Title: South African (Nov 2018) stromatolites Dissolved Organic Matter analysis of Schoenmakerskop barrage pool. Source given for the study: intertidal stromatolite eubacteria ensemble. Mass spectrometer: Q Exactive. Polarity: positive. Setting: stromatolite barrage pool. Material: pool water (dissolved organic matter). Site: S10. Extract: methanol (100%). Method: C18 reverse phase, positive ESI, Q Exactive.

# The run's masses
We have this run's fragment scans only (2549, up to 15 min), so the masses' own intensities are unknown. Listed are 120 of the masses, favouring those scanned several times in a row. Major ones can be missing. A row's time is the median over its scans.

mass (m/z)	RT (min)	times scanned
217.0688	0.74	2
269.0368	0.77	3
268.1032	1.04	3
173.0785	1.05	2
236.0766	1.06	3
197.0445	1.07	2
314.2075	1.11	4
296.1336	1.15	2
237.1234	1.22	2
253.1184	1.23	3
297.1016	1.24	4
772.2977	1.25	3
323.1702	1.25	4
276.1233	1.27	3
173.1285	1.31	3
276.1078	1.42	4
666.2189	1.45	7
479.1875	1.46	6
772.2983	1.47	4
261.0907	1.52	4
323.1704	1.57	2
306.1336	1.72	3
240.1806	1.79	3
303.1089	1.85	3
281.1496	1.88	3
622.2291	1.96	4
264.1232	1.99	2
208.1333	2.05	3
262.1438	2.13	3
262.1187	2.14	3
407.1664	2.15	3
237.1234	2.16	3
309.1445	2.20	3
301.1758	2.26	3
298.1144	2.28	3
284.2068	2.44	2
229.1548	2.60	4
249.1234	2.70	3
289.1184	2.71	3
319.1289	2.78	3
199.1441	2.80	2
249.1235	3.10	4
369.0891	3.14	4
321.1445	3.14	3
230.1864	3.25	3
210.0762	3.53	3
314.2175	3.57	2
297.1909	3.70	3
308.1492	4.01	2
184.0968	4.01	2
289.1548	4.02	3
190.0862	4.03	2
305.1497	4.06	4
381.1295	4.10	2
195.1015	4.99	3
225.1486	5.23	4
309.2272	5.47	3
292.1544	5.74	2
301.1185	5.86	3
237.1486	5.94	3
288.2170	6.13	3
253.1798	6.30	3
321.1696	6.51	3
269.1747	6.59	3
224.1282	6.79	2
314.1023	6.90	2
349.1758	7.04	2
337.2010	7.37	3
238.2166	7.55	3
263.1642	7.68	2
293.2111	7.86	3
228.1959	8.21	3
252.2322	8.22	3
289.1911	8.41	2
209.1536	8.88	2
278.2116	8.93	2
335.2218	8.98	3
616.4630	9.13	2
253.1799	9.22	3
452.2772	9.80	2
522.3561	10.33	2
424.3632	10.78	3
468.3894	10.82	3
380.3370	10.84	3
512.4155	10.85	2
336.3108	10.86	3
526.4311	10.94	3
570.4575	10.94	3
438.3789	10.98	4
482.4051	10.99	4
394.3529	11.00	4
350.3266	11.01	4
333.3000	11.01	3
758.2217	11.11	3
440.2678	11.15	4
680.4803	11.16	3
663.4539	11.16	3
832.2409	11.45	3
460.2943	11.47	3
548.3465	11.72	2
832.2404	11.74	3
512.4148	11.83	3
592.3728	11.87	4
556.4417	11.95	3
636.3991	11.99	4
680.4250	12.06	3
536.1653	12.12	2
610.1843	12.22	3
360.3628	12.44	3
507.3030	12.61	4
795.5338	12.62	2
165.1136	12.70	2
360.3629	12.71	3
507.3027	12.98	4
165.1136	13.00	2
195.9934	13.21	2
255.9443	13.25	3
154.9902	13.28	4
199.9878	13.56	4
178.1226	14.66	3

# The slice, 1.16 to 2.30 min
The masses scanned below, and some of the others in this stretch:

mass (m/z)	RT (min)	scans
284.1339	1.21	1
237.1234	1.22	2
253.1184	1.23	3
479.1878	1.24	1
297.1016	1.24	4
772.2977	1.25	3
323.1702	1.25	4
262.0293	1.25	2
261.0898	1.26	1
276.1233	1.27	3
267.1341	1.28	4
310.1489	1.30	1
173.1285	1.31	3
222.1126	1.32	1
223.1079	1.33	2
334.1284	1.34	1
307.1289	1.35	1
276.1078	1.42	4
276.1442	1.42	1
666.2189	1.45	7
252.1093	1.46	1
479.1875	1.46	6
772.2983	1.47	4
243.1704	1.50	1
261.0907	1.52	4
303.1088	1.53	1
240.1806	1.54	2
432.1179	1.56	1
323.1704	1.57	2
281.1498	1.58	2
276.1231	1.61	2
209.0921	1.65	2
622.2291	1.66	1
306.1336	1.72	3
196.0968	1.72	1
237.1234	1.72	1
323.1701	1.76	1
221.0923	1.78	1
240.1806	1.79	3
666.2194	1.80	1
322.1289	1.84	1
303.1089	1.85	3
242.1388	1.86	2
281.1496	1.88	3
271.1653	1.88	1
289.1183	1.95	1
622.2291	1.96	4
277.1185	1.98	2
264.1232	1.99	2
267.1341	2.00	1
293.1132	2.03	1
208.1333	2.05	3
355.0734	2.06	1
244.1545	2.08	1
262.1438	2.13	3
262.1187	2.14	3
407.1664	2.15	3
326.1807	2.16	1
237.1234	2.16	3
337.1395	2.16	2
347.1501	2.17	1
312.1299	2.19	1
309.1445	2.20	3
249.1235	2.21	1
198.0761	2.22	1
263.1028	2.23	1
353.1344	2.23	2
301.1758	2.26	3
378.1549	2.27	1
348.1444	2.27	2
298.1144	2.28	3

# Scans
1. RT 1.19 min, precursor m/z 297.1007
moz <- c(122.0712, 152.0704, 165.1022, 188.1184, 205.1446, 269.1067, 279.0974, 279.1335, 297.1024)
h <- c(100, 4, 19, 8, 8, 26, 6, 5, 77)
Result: Composition C12H17N4O3S+; not identified further.
Peak formulas, by exact mass:
297.1024 C12H17N4O3S+ precursor
269.1067 C11H17N4O2S+ loss of CO
205.1446 C11H17N4+ loss of CO3S
188.1184 C11H14N3+
165.1022 C9H13N2O+
152.0704 C8H10NO2+
122.0712 C6H8N3+

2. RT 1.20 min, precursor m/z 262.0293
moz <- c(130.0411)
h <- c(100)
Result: [M+H]+ of C8H8FN3O4S; best candidate, uncertain: Emtricitabine carboxylic acid, Nc1nc(=O)n(C2CSC(C(=O)O)O2)cc1F.
Peak formulas, by exact mass:
130.0411 C4H5FN3O+
Possible structures for C8H8FN3O4S [M+H]+ (probability):
Emtricitabine carboxylic acid, Nc1nc(=O)n(C2CSC(C(=O)O)O2)cc1F: 60%
something else: 40%

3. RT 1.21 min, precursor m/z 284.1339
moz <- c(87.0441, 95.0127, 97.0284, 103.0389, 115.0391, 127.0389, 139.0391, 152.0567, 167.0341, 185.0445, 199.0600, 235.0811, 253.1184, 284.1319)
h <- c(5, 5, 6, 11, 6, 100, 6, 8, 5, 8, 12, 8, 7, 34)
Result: C10H22NO8+; most likely C10H18O8 as [M+NH4]+. No structure assigned.
Peak formulas, by exact mass:
284.1319 C10H22NO8+ precursor
235.0811 C9H15O7+
199.0600 C9H11O5+
185.0445 C8H9O5+
167.0341 C8H7O4+
139.0391 C7H7O3+
127.0389 C6H7O3+
115.0391 C5H7O3+
103.0389 C4H7O3+
97.0284 C5H5O2+
95.0127 C5H3O2+
87.0441 C4H7O2+
Possible structures for C10H18O8 [M+NH4]+ (probability):
COC(=O)C1(OC)CC(O)C(O)C(C(O)CO)O1 (in silico): 16%
COC1(C(=O)O)CC(O)CC(C(O)C(O)CO)O1: 4%
something else: 80%

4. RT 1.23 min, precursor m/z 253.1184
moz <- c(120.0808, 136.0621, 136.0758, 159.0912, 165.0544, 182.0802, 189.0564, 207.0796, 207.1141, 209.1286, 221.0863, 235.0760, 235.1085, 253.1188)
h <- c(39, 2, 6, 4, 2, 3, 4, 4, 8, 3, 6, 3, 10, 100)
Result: C12H17N2O4+; most likely C12H16N2O4 as [M+H]+. No structure assigned.
Peak formulas, by exact mass:
253.1188 C12H17N2O4+ precursor
235.1085 C12H15N2O3+ loss of H2O
209.1286 C11H17N2O2+ loss of CO2
182.0802 C9H12NO3+ loss of C3H5NO
165.0544 C9H9O3+ loss of C3H8N2O
159.0912 C10H11N2+ loss of C2H6O4
136.0758 C8H10NO+
120.0808 C8H10N+

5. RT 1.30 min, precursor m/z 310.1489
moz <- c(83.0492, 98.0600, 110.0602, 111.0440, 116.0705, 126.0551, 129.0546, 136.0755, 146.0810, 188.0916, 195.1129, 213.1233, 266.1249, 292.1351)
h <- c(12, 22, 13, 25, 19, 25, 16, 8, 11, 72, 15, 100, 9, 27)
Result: Fragments with one fitting formula: 146.0810 C6H12NO3+, 136.0755 C8H10NO+, 129.0546 C6H9O3+, 126.0551 C6H8NO2+, 116.0705 C5H10NO2+, 111.0440 C6H7O2+, 110.0602 C6H8NO+, 98.0600 C5H8NO+, 83.0492 C5H7O+.

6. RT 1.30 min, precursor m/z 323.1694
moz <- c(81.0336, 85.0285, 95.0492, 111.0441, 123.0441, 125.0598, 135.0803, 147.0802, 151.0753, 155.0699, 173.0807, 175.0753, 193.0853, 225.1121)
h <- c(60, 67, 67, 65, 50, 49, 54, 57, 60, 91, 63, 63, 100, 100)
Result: Tentative formulas, best first: C14H27O8+ 0.55. Top candidate: [M+H]+ of C14H26O8. Assuming C14H27O8+: assigned product ions: 225.1121 C12H17O4+, 193.0853 C11H13O3+, 175.0753 C11H11O2+, 173.0807 C8H13O4+, 155.0699 C8H11O3+, 151.0753 C9H11O2+, 147.0802 C10H11O+, 135.0803 C9H11O+, 125.0598 C7H9O2+, 123.0441 C7H7O2+, 111.0441 C6H7O2+, 95.0492 C6H7O+, 85.0285 C4H5O2+, 81.0336 C5H5O+.

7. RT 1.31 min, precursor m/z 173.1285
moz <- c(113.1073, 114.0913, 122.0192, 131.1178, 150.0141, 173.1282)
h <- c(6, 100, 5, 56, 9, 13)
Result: Composition C8H17N2O2+; not identified further. Likely class: Carboxylic acids and derivatives.
Peak formulas, by exact mass:
173.1282 C8H17N2O2+ precursor
131.1178 C6H15N2O+ loss of C2H2O
114.0913 C6H12NO+ loss of C2H5NO
113.1073 C6H13N2+ loss of C2H4O2

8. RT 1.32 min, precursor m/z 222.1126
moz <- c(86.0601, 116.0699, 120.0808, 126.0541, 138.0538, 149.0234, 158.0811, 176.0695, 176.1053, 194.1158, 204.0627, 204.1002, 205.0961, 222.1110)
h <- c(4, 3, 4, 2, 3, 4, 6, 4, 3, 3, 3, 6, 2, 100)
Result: C12H16NO3+; most likely C12H15NO3 as [M+H]+. No structure assigned. A better scan would help confirm this.
Peak formulas, by exact mass:
222.1110 C12H16NO3+ precursor
176.0695 C10H10NO2+ loss of C2H6O
158.0811 C7H12NO3+ loss of C5H4
149.0234 C8H5O3+ loss of C4H11N
126.0541 C6H8NO2+ loss of C6H8O
120.0808 C8H10N+
116.0699 C5H10NO2+
86.0601 C4H8NO+

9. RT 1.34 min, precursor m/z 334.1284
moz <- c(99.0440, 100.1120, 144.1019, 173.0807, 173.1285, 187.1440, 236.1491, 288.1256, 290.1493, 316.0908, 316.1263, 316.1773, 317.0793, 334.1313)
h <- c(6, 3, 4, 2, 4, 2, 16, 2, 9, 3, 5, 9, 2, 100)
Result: Fragments with one fitting formula: 173.1285 C8H17N2O2+, 173.0807 C8H13O4+, 144.1019 C7H14NO2+, 100.1120 C6H14N+, 99.0440 C5H7O2+.

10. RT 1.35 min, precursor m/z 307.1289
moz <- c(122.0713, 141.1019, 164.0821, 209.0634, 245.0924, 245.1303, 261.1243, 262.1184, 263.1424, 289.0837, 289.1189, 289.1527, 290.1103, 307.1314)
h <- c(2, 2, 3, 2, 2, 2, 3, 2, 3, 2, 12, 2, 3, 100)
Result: Losses from the precursor: H2O to 289.1189, CH2O2 to 261.1243. Fragments with one fitting formula: 141.1019 C7H13N2O+, 122.0713 C6H8N3+.

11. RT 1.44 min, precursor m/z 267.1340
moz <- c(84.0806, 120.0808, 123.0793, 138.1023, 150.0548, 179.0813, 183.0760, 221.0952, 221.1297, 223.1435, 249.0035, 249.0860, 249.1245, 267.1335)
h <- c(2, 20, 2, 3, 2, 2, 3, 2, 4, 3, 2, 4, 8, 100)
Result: C13H19N2O4+; most likely C13H18N2O4 as [M+H]+. No structure assigned.
Peak formulas, by exact mass:
267.1335 C13H19N2O4+ precursor
223.1435 C12H19N2O2+ loss of CO2
183.0760 C8H11N2O3+ loss of C5H8O
179.0813 C9H11N2O2+ loss of C4H8O2
150.0548 C8H8NO2+
120.0808 C8H10N+
84.0806 C5H10N+

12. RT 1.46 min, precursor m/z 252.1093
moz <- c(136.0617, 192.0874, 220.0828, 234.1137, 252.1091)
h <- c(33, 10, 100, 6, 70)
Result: C10H14N5O3+; most likely C10H13N5O3 as [M+H]+. No structure assigned.
Peak formulas, by exact mass:
252.1091 C10H14N5O3+ precursor
220.0828 C9H10N5O2+ loss of CH4O
192.0874 C8H10N5O+ loss of C2H4O2
136.0617 C5H6N5+
Possible structures for C10H13N5O3 [M+H]+ (probability):
Deoxyadenosine, Nc1ncnc2c1ncn2C1CC(O)C(CO)O1: 20%
cordycepin, Nc1ncnc2c1ncn2C1OC(CO)CC1O: 11%
5'-deoxyadenosine, CC1OC(n2cnc3c(N)ncnc32)C(O)C1O: 5%
Oxetanocin A, Nc1ncnc2c1ncn2C1OC(CO)C1CO: 5%
something else: 59%

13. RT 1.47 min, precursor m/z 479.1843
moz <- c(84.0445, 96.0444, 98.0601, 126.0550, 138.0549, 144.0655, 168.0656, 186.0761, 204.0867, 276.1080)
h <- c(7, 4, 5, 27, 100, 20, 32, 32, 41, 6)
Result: Tentative formulas, best first: C23H31N2O7S+ 0.54. Assuming C23H31N2O7S+: fragment formulas: 276.1080 C11H18NO7+, 204.0867 C8H14NO5+, 186.0761 C8H12NO4+, 168.0656 C8H10NO3+, 144.0655 C6H10NO3+, 138.0549 C7H8NO2+, 126.0550 C6H8NO2+, 98.0601 C5H8NO+, 96.0444 C5H6NO+, 84.0445 C4H6NO+.

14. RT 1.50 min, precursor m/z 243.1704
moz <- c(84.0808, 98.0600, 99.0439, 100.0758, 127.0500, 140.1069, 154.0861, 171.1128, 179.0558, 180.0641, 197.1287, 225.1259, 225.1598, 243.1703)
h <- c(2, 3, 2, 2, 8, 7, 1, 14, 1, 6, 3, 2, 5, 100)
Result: Composition C12H23N2O3+; not identified further.
Peak formulas, by exact mass:
243.1703 C12H23N2O3+ precursor
225.1598 C12H21N2O2+ loss of H2O
197.1287 C10H17N2O2+ loss of C2H6O
171.1128 C8H15N2O2+ loss of C4H8O
154.0861 C8H12NO2+ loss of C4H11NO
140.1069 C8H14NO+
127.0500 C5H7N2O2+
100.0758 C5H10NO+
99.0439 C5H7O2+
98.0600 C5H8NO+
84.0808 C5H10N+

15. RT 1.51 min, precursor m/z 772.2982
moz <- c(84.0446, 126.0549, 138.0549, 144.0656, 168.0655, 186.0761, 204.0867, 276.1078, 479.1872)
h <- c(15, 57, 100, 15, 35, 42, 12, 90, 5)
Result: C30H50N3O20+; most likely C30H49N3O20 as [M+H]+. No structure assigned.
Peak formulas, by exact mass:
479.1872 C19H31N2O12+
276.1078 C11H18NO7+
204.0867 C8H14NO5+
186.0761 C8H12NO4+
168.0655 C8H10NO3+
144.0656 C6H10NO3+
138.0549 C7H8NO2+
126.0549 C6H8NO2+
84.0446 C4H6NO+
Possible structures for C30H49N3O20 [M+H]+ (probability):
CC(=O)NC1C(OC2C(CO)OC(O)C(NC(C)=O)C2OC(C)C(=O)O)OC(CO)C(OC2OC(CO)C(O)C(OC(C)C(=O)O)C2NC(C)=O)C1O: 47%
CC(=O)NC1C(OC2C(CO)OC(OC3C(CO)OC(O)C(NC(C)=O)C3OC(C)C(=O)O)C(NC(C)=O)C2OC(C)C(=O)O)OC(CO)C(O)C1O (in silico): 4%
something else: 49%

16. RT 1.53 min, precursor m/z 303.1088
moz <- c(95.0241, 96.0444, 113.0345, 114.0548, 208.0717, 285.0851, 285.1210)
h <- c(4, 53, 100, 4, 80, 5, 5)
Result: Tentative formulas, best first: C14H15N4O4+ 0.62. Top candidate: [M+H]+ of C14H14N4O4. Assuming C14H15N4O4+: assigned product ions: 208.0717 C9H10N3O3+, 114.0548 C5H8NO2+, 113.0345 C4H5N2O2+, 96.0444 C5H6NO+, 95.0241 C4H3N2O+.

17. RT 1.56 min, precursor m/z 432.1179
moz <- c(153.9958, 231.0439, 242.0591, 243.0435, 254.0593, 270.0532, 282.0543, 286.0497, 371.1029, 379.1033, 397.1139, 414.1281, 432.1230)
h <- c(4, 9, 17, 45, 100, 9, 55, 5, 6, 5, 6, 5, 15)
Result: Reads as iron adduct ion (FeC16H28N2O8+).

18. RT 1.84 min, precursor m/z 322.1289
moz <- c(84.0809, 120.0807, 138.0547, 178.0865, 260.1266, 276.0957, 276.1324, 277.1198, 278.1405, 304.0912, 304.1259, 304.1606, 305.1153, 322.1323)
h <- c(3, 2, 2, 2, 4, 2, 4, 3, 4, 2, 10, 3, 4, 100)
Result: Fragments with one fitting formula: 138.0547 C7H8NO2+, 120.0807 C8H10N+, 84.0809 C5H10N+.

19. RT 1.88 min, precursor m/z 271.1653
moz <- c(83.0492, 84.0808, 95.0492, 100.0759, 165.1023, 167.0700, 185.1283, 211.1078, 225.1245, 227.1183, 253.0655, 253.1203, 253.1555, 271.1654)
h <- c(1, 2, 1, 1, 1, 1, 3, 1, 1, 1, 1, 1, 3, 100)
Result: C13H23N2O4+; most likely C13H22N2O4 as [M+H]+. No structure assigned.
Peak formulas, by exact mass:
271.1654 C13H23N2O4+ precursor
253.1555 C13H21N2O3+ loss of H2O
211.1078 C10H15N2O3+ loss of C3H8O
185.1283 C9H17N2O2+ loss of C4H6O2
167.0700 C9H11O3+
165.1023 C9H13N2O+
100.0759 C5H10NO+
95.0492 C6H7O+
84.0808 C5H10N+
83.0492 C5H7O+

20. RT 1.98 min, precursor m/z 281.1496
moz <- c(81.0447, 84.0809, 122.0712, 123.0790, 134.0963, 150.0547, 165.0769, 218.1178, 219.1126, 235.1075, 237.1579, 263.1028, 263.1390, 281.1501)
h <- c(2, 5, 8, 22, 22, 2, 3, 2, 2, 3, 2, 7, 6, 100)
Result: C14H21N2O4+; most likely C14H20N2O4 as [M+H]+. No structure assigned.

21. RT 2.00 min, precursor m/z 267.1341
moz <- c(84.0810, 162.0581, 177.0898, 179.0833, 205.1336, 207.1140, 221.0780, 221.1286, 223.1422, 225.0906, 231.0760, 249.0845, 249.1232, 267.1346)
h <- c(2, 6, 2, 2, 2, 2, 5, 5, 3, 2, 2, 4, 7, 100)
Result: C13H19N2O4+; most likely C13H18N2O4 as [M+H]+. No structure assigned.
Peak formulas, by exact mass:
267.1346 C13H19N2O4+ precursor
249.1232 C13H17N2O3+ loss of H2O
221.1286 C12H17N2O2+ loss of CH2O2
205.1336 C12H17N2O+ loss of CH2O3
84.0810 C5H10N+
Possible structures for C13H18N2O4 [M+H]+ (probability):
COc1cc(OC)nc(C2CCCCC2C(=O)O)n1: 29%
something else: 71%

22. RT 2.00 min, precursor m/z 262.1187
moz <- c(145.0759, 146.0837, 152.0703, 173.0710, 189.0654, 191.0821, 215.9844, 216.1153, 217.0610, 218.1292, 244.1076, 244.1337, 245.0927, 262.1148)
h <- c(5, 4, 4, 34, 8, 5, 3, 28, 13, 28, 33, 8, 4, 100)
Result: C13H16N3O3+; most likely C13H15N3O3 as [M+H]+. No structure assigned.
Peak formulas, by exact mass:
245.0927 C13H13N2O3+ loss of NH3
244.1076 C13H14N3O2+ loss of H2O
218.1292 C12H16N3O+ loss of CO2
217.0610 C11H9N2O3+ loss of C2H7N
191.0821 C10H11N2O2+ loss of C3H5NO
189.0654 C10H9N2O2+ loss of C3H7NO
173.0710 C10H9N2O+ loss of C3H7NO2
152.0703 C8H10NO2+
146.0837 C9H10N2+•
145.0759 C9H9N2+

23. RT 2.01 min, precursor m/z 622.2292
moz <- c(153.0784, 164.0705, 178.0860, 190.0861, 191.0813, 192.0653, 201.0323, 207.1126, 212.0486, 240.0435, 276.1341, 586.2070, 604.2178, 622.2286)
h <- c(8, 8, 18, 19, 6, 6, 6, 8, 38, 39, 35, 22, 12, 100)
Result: Formula only (level 4): C30H35F3N3O6P, [M+H]+.
Peak formulas, by exact mass:
622.2286 C30H36F3N3O6P+ precursor
604.2178 C30H34F3N3O5P+ loss of H2O
586.2070 C30H32F3N3O4P+ loss of 2 H2O
207.1126 C11H15N2O2+
192.0653 C10H10NO3+
190.0861 C11H12NO2+
178.0860 C10H12NO2+
164.0705 C9H10NO2+

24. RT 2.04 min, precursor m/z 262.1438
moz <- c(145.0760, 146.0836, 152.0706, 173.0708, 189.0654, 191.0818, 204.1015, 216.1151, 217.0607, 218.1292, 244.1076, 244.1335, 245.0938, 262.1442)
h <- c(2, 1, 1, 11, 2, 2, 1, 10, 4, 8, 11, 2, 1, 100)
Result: Tentative composition C15H20NO3+.

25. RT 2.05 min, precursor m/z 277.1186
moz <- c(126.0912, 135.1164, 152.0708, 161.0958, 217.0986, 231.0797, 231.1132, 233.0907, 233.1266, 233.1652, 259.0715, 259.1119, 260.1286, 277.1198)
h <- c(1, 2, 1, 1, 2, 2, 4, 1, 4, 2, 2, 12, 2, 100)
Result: Composition C14H17N2O4+; not identified further. A better scan would help confirm this.

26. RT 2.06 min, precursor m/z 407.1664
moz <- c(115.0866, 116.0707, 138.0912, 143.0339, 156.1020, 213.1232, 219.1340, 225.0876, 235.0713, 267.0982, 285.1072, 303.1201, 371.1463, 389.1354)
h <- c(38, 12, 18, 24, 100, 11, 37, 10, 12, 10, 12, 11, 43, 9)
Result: C16H27N2O10+; most likely C16H26N2O10 as [M+H]+. No structure assigned.
Peak formulas, by exact mass:
285.1072 C12H17N2O6+
225.0876 C10H13N2O4+
219.1340 C9H19N2O4+
213.1232 C10H17N2O3+
156.1020 C8H14NO2+
143.0339 C6H7O4+
138.0912 C8H12NO+
116.0707 C5H10NO2+
115.0866 C5H11N2O+

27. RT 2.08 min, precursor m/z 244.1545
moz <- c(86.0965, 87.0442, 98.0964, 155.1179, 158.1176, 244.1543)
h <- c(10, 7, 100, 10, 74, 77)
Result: Composition C12H22NO4+; not identified further.
Peak formulas, by exact mass:
244.1543 C12H22NO4+ precursor
158.1176 C8H16NO2+ loss of C4H6O2
98.0964 C6H12N+
87.0442 C4H7O2+
86.0965 C5H12N+

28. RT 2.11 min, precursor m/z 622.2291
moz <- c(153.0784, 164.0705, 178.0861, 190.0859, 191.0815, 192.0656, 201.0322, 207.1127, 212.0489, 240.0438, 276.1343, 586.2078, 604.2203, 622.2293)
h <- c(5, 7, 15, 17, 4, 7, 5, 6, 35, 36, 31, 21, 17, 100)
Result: Losses from the precursor: 2 H2O to 586.2078.

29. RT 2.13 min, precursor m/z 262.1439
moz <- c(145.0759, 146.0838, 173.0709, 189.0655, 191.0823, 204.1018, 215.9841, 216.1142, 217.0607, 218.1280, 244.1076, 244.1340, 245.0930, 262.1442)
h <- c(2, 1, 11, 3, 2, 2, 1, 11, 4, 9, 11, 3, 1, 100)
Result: Tentative composition C15H20NO3+. Another ion of the same compound would help confirm this.

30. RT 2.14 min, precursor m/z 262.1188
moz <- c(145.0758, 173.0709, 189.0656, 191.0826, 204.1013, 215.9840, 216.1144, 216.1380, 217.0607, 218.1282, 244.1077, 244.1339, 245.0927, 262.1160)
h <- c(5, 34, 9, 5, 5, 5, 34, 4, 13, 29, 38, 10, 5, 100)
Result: C13H16N3O3+; most likely C13H15N3O3 as [M+H]+. No structure assigned.
Peak formulas, by exact mass:
262.1160 C13H16N3O3+ precursor
245.0927 C13H13N2O3+ loss of NH3
244.1077 C13H14N3O2+ loss of H2O
218.1282 C12H16N3O+ loss of CO2
217.0607 C11H9N2O3+ loss of C2H7N
204.1013 C12H14NO2+ loss of CH2N2O
189.0656 C10H9N2O2+ loss of C3H7NO
173.0709 C10H9N2O+ loss of C3H7NO2
145.0758 C9H9N2+

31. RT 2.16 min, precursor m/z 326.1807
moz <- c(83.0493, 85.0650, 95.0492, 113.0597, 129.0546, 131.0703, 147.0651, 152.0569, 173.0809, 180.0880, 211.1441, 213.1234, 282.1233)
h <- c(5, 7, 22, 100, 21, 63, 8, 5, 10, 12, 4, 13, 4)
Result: C13H28NO8+; most likely C13H24O8 as [M+NH4]+. No structure assigned.
Peak formulas, by exact mass:
173.0809 C8H13O4+
147.0651 C6H11O4+
131.0703 C6H11O3+
129.0546 C6H9O3+
113.0597 C6H9O2+
95.0492 C6H7O+
85.0650 C5H9O+
83.0493 C5H7O+

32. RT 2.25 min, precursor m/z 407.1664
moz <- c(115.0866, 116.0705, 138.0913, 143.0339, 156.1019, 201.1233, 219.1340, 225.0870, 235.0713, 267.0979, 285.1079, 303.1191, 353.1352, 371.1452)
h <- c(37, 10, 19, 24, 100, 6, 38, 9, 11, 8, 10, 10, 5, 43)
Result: C16H27N2O10+; most likely C16H26N2O10 as [M+H]+. No structure assigned.
Peak formulas, by exact mass:
371.1452 C16H23N2O8+ loss of 2 H2O
353.1352 C16H21N2O7+ loss of 3 H2O
303.1191 C12H19N2O7+
285.1079 C12H17N2O6+
225.0870 C10H13N2O4+
219.1340 C9H19N2O4+
201.1233 C9H17N2O3+
156.1019 C8H14NO2+
143.0339 C6H7O4+
138.0913 C8H12NO+
116.0705 C5H10NO2+
115.0866 C5H11N2O+

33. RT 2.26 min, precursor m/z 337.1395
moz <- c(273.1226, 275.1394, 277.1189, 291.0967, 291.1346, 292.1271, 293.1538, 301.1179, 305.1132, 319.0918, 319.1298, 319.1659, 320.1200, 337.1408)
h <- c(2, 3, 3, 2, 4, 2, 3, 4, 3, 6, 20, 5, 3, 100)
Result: C16H21N2O6+; most likely C16H20N2O6 as [M+H]+. No structure assigned.

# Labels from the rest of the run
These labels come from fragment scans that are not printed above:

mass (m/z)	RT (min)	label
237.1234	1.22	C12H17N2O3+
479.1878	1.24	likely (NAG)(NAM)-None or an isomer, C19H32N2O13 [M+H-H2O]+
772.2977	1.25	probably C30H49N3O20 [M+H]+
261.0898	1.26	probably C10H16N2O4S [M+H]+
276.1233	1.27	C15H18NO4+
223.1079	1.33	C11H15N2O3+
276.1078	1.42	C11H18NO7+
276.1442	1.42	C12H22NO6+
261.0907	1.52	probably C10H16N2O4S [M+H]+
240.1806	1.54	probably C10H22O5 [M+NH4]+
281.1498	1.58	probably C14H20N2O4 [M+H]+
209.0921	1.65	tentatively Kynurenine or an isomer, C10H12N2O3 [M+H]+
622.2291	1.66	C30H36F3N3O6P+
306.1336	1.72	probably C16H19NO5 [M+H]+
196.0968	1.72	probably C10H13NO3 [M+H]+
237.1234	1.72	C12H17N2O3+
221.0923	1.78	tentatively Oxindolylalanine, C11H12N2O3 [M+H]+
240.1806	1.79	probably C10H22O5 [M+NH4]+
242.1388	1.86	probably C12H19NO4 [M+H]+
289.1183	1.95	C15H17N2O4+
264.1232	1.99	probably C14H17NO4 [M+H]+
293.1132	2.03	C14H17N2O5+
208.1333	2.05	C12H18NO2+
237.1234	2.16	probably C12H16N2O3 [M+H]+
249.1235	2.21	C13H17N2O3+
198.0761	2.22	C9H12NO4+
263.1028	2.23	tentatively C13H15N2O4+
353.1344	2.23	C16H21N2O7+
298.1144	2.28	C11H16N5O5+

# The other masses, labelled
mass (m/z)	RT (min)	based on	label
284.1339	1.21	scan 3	probably C10H18O8 [M+NH4]+
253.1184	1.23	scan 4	probably C12H16N2O4 [M+H]+
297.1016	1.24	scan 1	C12H17N4O3S+
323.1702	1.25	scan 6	no label
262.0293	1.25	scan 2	tentatively Emtricitabine carboxylic acid, C8H8FN3O4S [M+H]+
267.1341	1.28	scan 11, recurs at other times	probably C13H18N2O4 [M+H]+ (perhaps background, or a peak's tail)
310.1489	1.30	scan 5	no label
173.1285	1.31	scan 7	C8H17N2O2+
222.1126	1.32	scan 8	probably C12H15NO3 [M+H]+
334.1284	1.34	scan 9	no label
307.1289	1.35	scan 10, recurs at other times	no label (perhaps background, or a peak's tail)
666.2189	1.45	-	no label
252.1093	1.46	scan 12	probably C10H13N5O3 [M+H]+
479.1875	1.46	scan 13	no label
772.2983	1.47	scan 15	probably C30H49N3O20 [M+H]+
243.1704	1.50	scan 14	C12H23N2O3+
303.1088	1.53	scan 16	no label
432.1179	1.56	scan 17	probably an iron adduct ion
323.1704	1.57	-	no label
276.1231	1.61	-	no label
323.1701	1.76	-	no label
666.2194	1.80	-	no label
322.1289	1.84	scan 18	no label
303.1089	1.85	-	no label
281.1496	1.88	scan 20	probably C14H20N2O4 [M+H]+
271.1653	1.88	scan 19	probably C13H22N2O4 [M+H]+
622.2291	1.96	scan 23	probably C30H35F3N3O6P [M+H]+
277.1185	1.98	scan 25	probably C14H17N2O4+
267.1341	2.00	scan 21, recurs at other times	probably C13H18N2O4 [M+H]+ (perhaps background, or a peak's tail)
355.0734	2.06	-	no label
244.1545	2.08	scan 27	C12H22NO4+
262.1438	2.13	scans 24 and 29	tentatively C15H20NO3+
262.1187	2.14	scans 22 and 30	probably C13H15N3O3 [M+H]+
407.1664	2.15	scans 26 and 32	probably C16H26N2O10 [M+H]+
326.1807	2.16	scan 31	probably C13H24O8 [M+NH4]+
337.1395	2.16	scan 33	probably C16H20N2O6 [M+H]+
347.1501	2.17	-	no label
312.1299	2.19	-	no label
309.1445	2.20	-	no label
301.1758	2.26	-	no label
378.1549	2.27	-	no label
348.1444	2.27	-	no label